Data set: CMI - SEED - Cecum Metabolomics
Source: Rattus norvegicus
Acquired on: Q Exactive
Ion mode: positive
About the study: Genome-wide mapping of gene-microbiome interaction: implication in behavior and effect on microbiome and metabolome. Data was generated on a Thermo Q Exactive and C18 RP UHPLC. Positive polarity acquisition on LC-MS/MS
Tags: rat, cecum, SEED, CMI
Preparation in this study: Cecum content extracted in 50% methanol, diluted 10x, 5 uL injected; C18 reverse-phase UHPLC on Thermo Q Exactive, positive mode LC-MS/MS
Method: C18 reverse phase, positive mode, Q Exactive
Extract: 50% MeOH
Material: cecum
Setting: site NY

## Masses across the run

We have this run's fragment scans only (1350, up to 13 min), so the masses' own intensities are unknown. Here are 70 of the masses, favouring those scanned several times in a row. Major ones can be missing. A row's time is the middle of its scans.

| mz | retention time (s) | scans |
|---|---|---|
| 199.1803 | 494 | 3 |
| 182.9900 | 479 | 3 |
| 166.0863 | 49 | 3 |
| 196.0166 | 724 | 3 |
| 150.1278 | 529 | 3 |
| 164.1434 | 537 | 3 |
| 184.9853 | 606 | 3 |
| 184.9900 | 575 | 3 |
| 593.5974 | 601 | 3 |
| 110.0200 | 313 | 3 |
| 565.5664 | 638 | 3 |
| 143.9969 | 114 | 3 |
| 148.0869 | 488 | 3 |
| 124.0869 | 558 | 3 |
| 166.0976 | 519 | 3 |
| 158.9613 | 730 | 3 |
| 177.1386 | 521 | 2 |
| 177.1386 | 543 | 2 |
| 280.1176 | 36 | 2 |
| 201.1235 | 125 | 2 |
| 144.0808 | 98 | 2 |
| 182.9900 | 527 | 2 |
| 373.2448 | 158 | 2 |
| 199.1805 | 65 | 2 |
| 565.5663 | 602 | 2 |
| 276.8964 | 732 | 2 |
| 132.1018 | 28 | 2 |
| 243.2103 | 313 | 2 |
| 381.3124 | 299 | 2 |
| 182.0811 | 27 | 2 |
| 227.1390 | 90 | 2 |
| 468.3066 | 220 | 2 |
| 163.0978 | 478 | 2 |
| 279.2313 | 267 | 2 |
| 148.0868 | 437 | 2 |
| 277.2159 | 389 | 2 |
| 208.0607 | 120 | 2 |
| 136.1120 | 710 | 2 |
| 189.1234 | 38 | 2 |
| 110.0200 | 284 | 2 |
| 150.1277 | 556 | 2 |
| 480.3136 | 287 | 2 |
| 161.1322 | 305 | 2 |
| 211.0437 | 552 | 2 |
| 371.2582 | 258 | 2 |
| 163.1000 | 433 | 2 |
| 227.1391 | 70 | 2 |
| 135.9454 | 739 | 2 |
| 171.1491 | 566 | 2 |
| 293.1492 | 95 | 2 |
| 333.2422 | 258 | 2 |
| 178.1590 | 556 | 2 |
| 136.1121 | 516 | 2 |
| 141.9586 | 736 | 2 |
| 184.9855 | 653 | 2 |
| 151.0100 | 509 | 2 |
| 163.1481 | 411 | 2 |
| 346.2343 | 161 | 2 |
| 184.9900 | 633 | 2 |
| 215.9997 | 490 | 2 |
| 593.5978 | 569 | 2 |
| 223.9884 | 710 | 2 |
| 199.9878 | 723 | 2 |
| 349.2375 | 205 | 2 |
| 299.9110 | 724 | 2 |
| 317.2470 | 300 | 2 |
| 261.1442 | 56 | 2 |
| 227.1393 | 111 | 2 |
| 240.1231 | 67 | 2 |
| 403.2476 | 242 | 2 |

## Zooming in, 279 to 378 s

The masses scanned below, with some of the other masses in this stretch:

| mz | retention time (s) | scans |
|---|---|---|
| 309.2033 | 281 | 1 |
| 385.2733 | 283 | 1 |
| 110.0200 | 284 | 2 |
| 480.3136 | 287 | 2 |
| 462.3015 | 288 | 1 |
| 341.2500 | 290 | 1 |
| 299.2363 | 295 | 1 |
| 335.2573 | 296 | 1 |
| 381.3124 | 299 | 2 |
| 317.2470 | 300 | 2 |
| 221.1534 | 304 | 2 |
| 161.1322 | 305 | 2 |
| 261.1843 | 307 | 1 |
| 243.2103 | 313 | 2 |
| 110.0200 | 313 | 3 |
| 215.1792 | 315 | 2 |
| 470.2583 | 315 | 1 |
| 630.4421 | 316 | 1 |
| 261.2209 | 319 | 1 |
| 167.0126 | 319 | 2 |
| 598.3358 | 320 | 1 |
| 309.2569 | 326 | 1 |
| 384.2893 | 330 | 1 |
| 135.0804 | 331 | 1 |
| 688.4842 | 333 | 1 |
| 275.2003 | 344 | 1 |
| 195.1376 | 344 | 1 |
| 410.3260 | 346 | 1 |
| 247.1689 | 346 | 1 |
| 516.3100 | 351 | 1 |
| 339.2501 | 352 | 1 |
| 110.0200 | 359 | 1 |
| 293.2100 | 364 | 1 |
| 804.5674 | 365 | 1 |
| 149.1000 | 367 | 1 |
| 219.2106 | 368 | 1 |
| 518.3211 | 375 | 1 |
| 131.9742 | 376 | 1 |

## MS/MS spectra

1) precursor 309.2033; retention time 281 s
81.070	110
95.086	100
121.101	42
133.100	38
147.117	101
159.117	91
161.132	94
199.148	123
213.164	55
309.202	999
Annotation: Ion formula probably C16H30NaO4+. Estimated probability 0.76.
Annotated peaks: 81.070 C6H9+ | 95.086 C7H11+ | 121.101 C9H13+ | 133.100 C10H13+ | 147.117 C11H15+ | 159.117 C12H15+ | 161.132 C12H17+ | 199.148 C15H19+ | 213.164 C16H21+ | 309.202 C16H30NaO4+ precursor

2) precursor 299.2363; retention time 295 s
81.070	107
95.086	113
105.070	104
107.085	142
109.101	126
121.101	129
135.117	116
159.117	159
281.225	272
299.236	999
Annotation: Ion formula C21H31O+; adduct and structure open. Estimated probability 1.00.
Annotated peaks: 81.070 C6H9+ | 95.086 C7H11+ | 105.070 C8H9+ | 107.085 C8H11+ | 109.101 C8H13+ | 121.101 C9H13+ | 135.117 C10H15+ | 159.117 C12H15+ | 299.236 C21H31O+ precursor
Chance of each structure for C21H32O2 [M+H-H2O]+: 5beta-pregnan-3,20-dione, CC(=O)C1CCC2C3CCC4CC(=O)CCC4(C)C3CCC12C: 0.29 | C=C1CCC2C3CCC4CC(C)(O)CCC4(C=O)C3CCC12C: 0.04 | not listed: 0.67

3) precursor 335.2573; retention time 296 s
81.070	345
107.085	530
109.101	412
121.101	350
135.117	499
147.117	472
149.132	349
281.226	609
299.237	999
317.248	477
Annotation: [M+H]+ of C21H34O3. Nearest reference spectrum 11-Keto-pregnanediol, CC(O)C1CCC2C3CCC4CC(O)CCC4(C)C3C(=O)CC12C; the fit is partial, so an isomer is as likely. Belongs to Steroids and steroid derivatives.
Annotated peaks: 107.085 C8H11+ | 109.101 C8H13+ | 121.101 C9H13+ | 135.117 C10H15+ | 147.117 C11H15+ | 149.132 C11H17+ | 281.226 C21H29+ loss of 3 H2O | 299.237 C21H31O+ loss of 2 H2O | 317.248 C21H33O2+ loss of H2O

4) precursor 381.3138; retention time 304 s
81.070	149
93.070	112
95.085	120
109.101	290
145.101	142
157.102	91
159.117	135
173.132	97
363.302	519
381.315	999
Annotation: Ion formula C27H41O+; adduct and structure open. A better scan would help confirm this. Estimated probability 0.94.
Annotated peaks: 81.070 C6H9+ | 93.070 C7H9+ | 95.085 C7H11+ | 109.101 C8H13+ | 145.101 C11H13+ | 157.102 C12H13+ | 159.117 C12H15+ | 173.132 C13H17+ | 381.315 C27H41O+ precursor
Chance of each structure: Secalciferol, C=C1CCC(O)CC1=CC=C1CCCC2(C)C1CCC2C(C)CCC(O)C(C)(C)O as [M+H-2H2O]+: 0.26 | CC(C)=CCCC(C)C1CCC2C3=CCC4CC(=O)C=CC4(C)C3CCC21C as [M+H]+: 0.09 | CC(C)C(=O)C=CC(C)C1CCC2C3=CC=C4CCCCC4(C)C3CCC21C as [M+H]+: 0.04 | not listed: 0.61

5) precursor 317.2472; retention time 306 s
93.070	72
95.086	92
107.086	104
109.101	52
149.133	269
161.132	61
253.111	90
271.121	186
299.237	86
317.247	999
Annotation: Appears at about the same time as scan 3, and the two masses fit one molecule, C21H34O3, as [M+H]+ there and [M+H-H2O]+ here. That would make the ion C21H33O2+.
Annotated peaks: 93.070 C7H9+ | 95.086 C7H11+ | 107.086 C8H11+ | 109.101 C8H13+ | 149.133 C11H17+ | 161.132 C12H17+ | 299.237 C21H31O+ loss of H2O | 317.247 C21H33O2+ precursor
Chance of each structure for C21H32O2 [M+H]+: CC(=O)C1=CCC2C3CCC4CC(O)CCC4(C)C3CCC12C: 0.20 | CC(=O)C1CC(=O)C2C3CCC4CCCCC4(C)C3CCC12C: 0.03 | not listed: 0.77

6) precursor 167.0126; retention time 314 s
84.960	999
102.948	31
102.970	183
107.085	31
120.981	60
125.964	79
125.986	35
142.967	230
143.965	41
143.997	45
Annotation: Reads as inorganic or metal-containing ion. Estimated probability 0.80.

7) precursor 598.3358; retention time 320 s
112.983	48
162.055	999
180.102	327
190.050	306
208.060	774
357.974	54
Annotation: Tentative formulas, best first: C27H53NO11P+ 0.37; C34H48NO8+ 0.15.

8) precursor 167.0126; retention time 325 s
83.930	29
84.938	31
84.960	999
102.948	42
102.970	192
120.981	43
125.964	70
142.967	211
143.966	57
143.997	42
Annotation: Reads as inorganic or metal-containing ion. Estimated probability 0.80.

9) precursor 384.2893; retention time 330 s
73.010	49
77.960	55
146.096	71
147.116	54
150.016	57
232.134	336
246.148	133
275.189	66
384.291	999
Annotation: Ion formula probably C25H38NO2+. Estimated probability 0.89.
Annotated peaks: 146.096 C10H12N+ | 232.134 C14H18NO2+ | 246.148 C15H20NO2+ | 384.291 C25H38NO2+ precursor
Chance of each structure for C25H37NO2 [M+H]+: COc1cc2c3c(n(C)c2c(C)c1OC)C(C)CCC1C(C)(C)CCCC31C: 0.16 | CC(C)=CCCC(C)=CCCC1(C)CCc2c(O)cc(N3CCCC3)cc2O1: 0.05 | not listed: 0.79

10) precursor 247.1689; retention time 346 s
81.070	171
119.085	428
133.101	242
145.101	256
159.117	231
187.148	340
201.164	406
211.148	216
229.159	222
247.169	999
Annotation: Ion formula C16H23O2+; adduct and structure open. A better scan would help confirm this. Estimated probability 0.91.
Annotated peaks: 81.070 C6H9+ | 119.085 C9H11+ | 133.101 C10H13+ | 145.101 C11H13+ | 159.117 C12H15+ loss of C4H8O2 | 187.148 C14H19+ loss of C2H4O2 | 201.164 C15H21+ loss of CH2O2 | 211.148 C16H19+ loss of 2 H2O | 229.159 C16H21O+ loss of H2O | 247.169 C16H23O2+ precursor

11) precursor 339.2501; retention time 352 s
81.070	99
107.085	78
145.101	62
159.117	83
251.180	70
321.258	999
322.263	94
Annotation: Low-mass fragments fit 107.085 C8H11+, 81.070 C6H9+.

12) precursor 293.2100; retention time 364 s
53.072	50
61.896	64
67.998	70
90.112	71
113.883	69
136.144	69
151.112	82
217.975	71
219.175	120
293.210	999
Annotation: Ion formula probably C18H29O3+. A better scan would help confirm this.

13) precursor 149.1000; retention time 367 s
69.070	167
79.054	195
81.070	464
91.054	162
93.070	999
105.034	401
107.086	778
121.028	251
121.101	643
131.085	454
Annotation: Unassigned.

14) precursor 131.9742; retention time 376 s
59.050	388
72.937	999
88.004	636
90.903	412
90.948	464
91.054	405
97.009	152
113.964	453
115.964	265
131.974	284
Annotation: Reads as iron adduct ion (FeC2H6NO2+). Estimated probability 0.97.

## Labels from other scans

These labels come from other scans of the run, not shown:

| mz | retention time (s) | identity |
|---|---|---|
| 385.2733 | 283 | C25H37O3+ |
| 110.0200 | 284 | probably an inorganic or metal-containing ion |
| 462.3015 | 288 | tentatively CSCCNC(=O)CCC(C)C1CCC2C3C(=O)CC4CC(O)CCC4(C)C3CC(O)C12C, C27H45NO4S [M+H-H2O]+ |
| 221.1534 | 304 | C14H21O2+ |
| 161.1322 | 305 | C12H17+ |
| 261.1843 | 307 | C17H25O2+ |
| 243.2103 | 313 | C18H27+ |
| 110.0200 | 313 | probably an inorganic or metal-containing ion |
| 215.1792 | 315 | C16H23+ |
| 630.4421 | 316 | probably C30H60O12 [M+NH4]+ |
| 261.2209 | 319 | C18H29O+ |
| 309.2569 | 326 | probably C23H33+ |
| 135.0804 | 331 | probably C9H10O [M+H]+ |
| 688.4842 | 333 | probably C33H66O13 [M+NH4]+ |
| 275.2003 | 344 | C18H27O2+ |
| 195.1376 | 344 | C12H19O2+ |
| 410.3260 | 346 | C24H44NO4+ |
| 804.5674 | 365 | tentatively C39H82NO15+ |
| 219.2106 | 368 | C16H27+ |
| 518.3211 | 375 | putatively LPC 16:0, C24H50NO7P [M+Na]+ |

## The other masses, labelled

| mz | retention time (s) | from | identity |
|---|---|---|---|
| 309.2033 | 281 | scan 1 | tentatively C16H30NaO4+ |
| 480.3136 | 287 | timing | probably [M+H]+ of the molecule that gives 462.3015 (C27H45NO4S) |
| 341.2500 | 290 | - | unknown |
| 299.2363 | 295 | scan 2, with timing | probably [M+H-2H2O]+ of the molecule that gives 335.2573 (tentatively 11-Keto-pregnanediol or an isomer) |
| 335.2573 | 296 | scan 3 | tentatively 11-Keto-pregnanediol or an isomer, C21H34O3 [M+H]+ |
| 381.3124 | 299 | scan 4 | probably C27H41O+ |
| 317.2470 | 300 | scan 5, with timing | probably [M+H-H2O]+ of the molecule that gives 335.2573 (tentatively 11-Keto-pregnanediol or an isomer) |
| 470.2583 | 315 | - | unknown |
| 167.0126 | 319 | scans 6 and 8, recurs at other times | probably an inorganic or metal-containing ion (perhaps background, or a peak's tail) |
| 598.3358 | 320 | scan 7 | unknown |
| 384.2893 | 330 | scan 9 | tentatively C25H38NO2+ |
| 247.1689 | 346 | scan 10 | probably C16H23O2+ |
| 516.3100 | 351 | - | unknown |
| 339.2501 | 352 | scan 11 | unknown |
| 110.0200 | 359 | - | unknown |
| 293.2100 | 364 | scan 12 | tentatively C18H29O3+ |
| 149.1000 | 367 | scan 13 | unknown |
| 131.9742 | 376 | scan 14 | probably an iron adduct ion |

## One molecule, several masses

- At 288 s, 2 masses probably come from one molecule, tentatively CSCCNC(=O)CCC(C)C1CCC2C3C(=O)CC4CC(O)CCC4(C)C3CC(O)C12C (C27H45NO4S): 462.3015 [M+H-H2O]+ and 480.3136 [M+H]+.
- At 296 s, 3 masses probably come from one molecule, tentatively 11-Keto-pregnanediol or an isomer (C21H34O3): 335.2573 [M+H]+, 317.2470 [M+H-H2O]+ and 299.2363 [M+H-2H2O]+.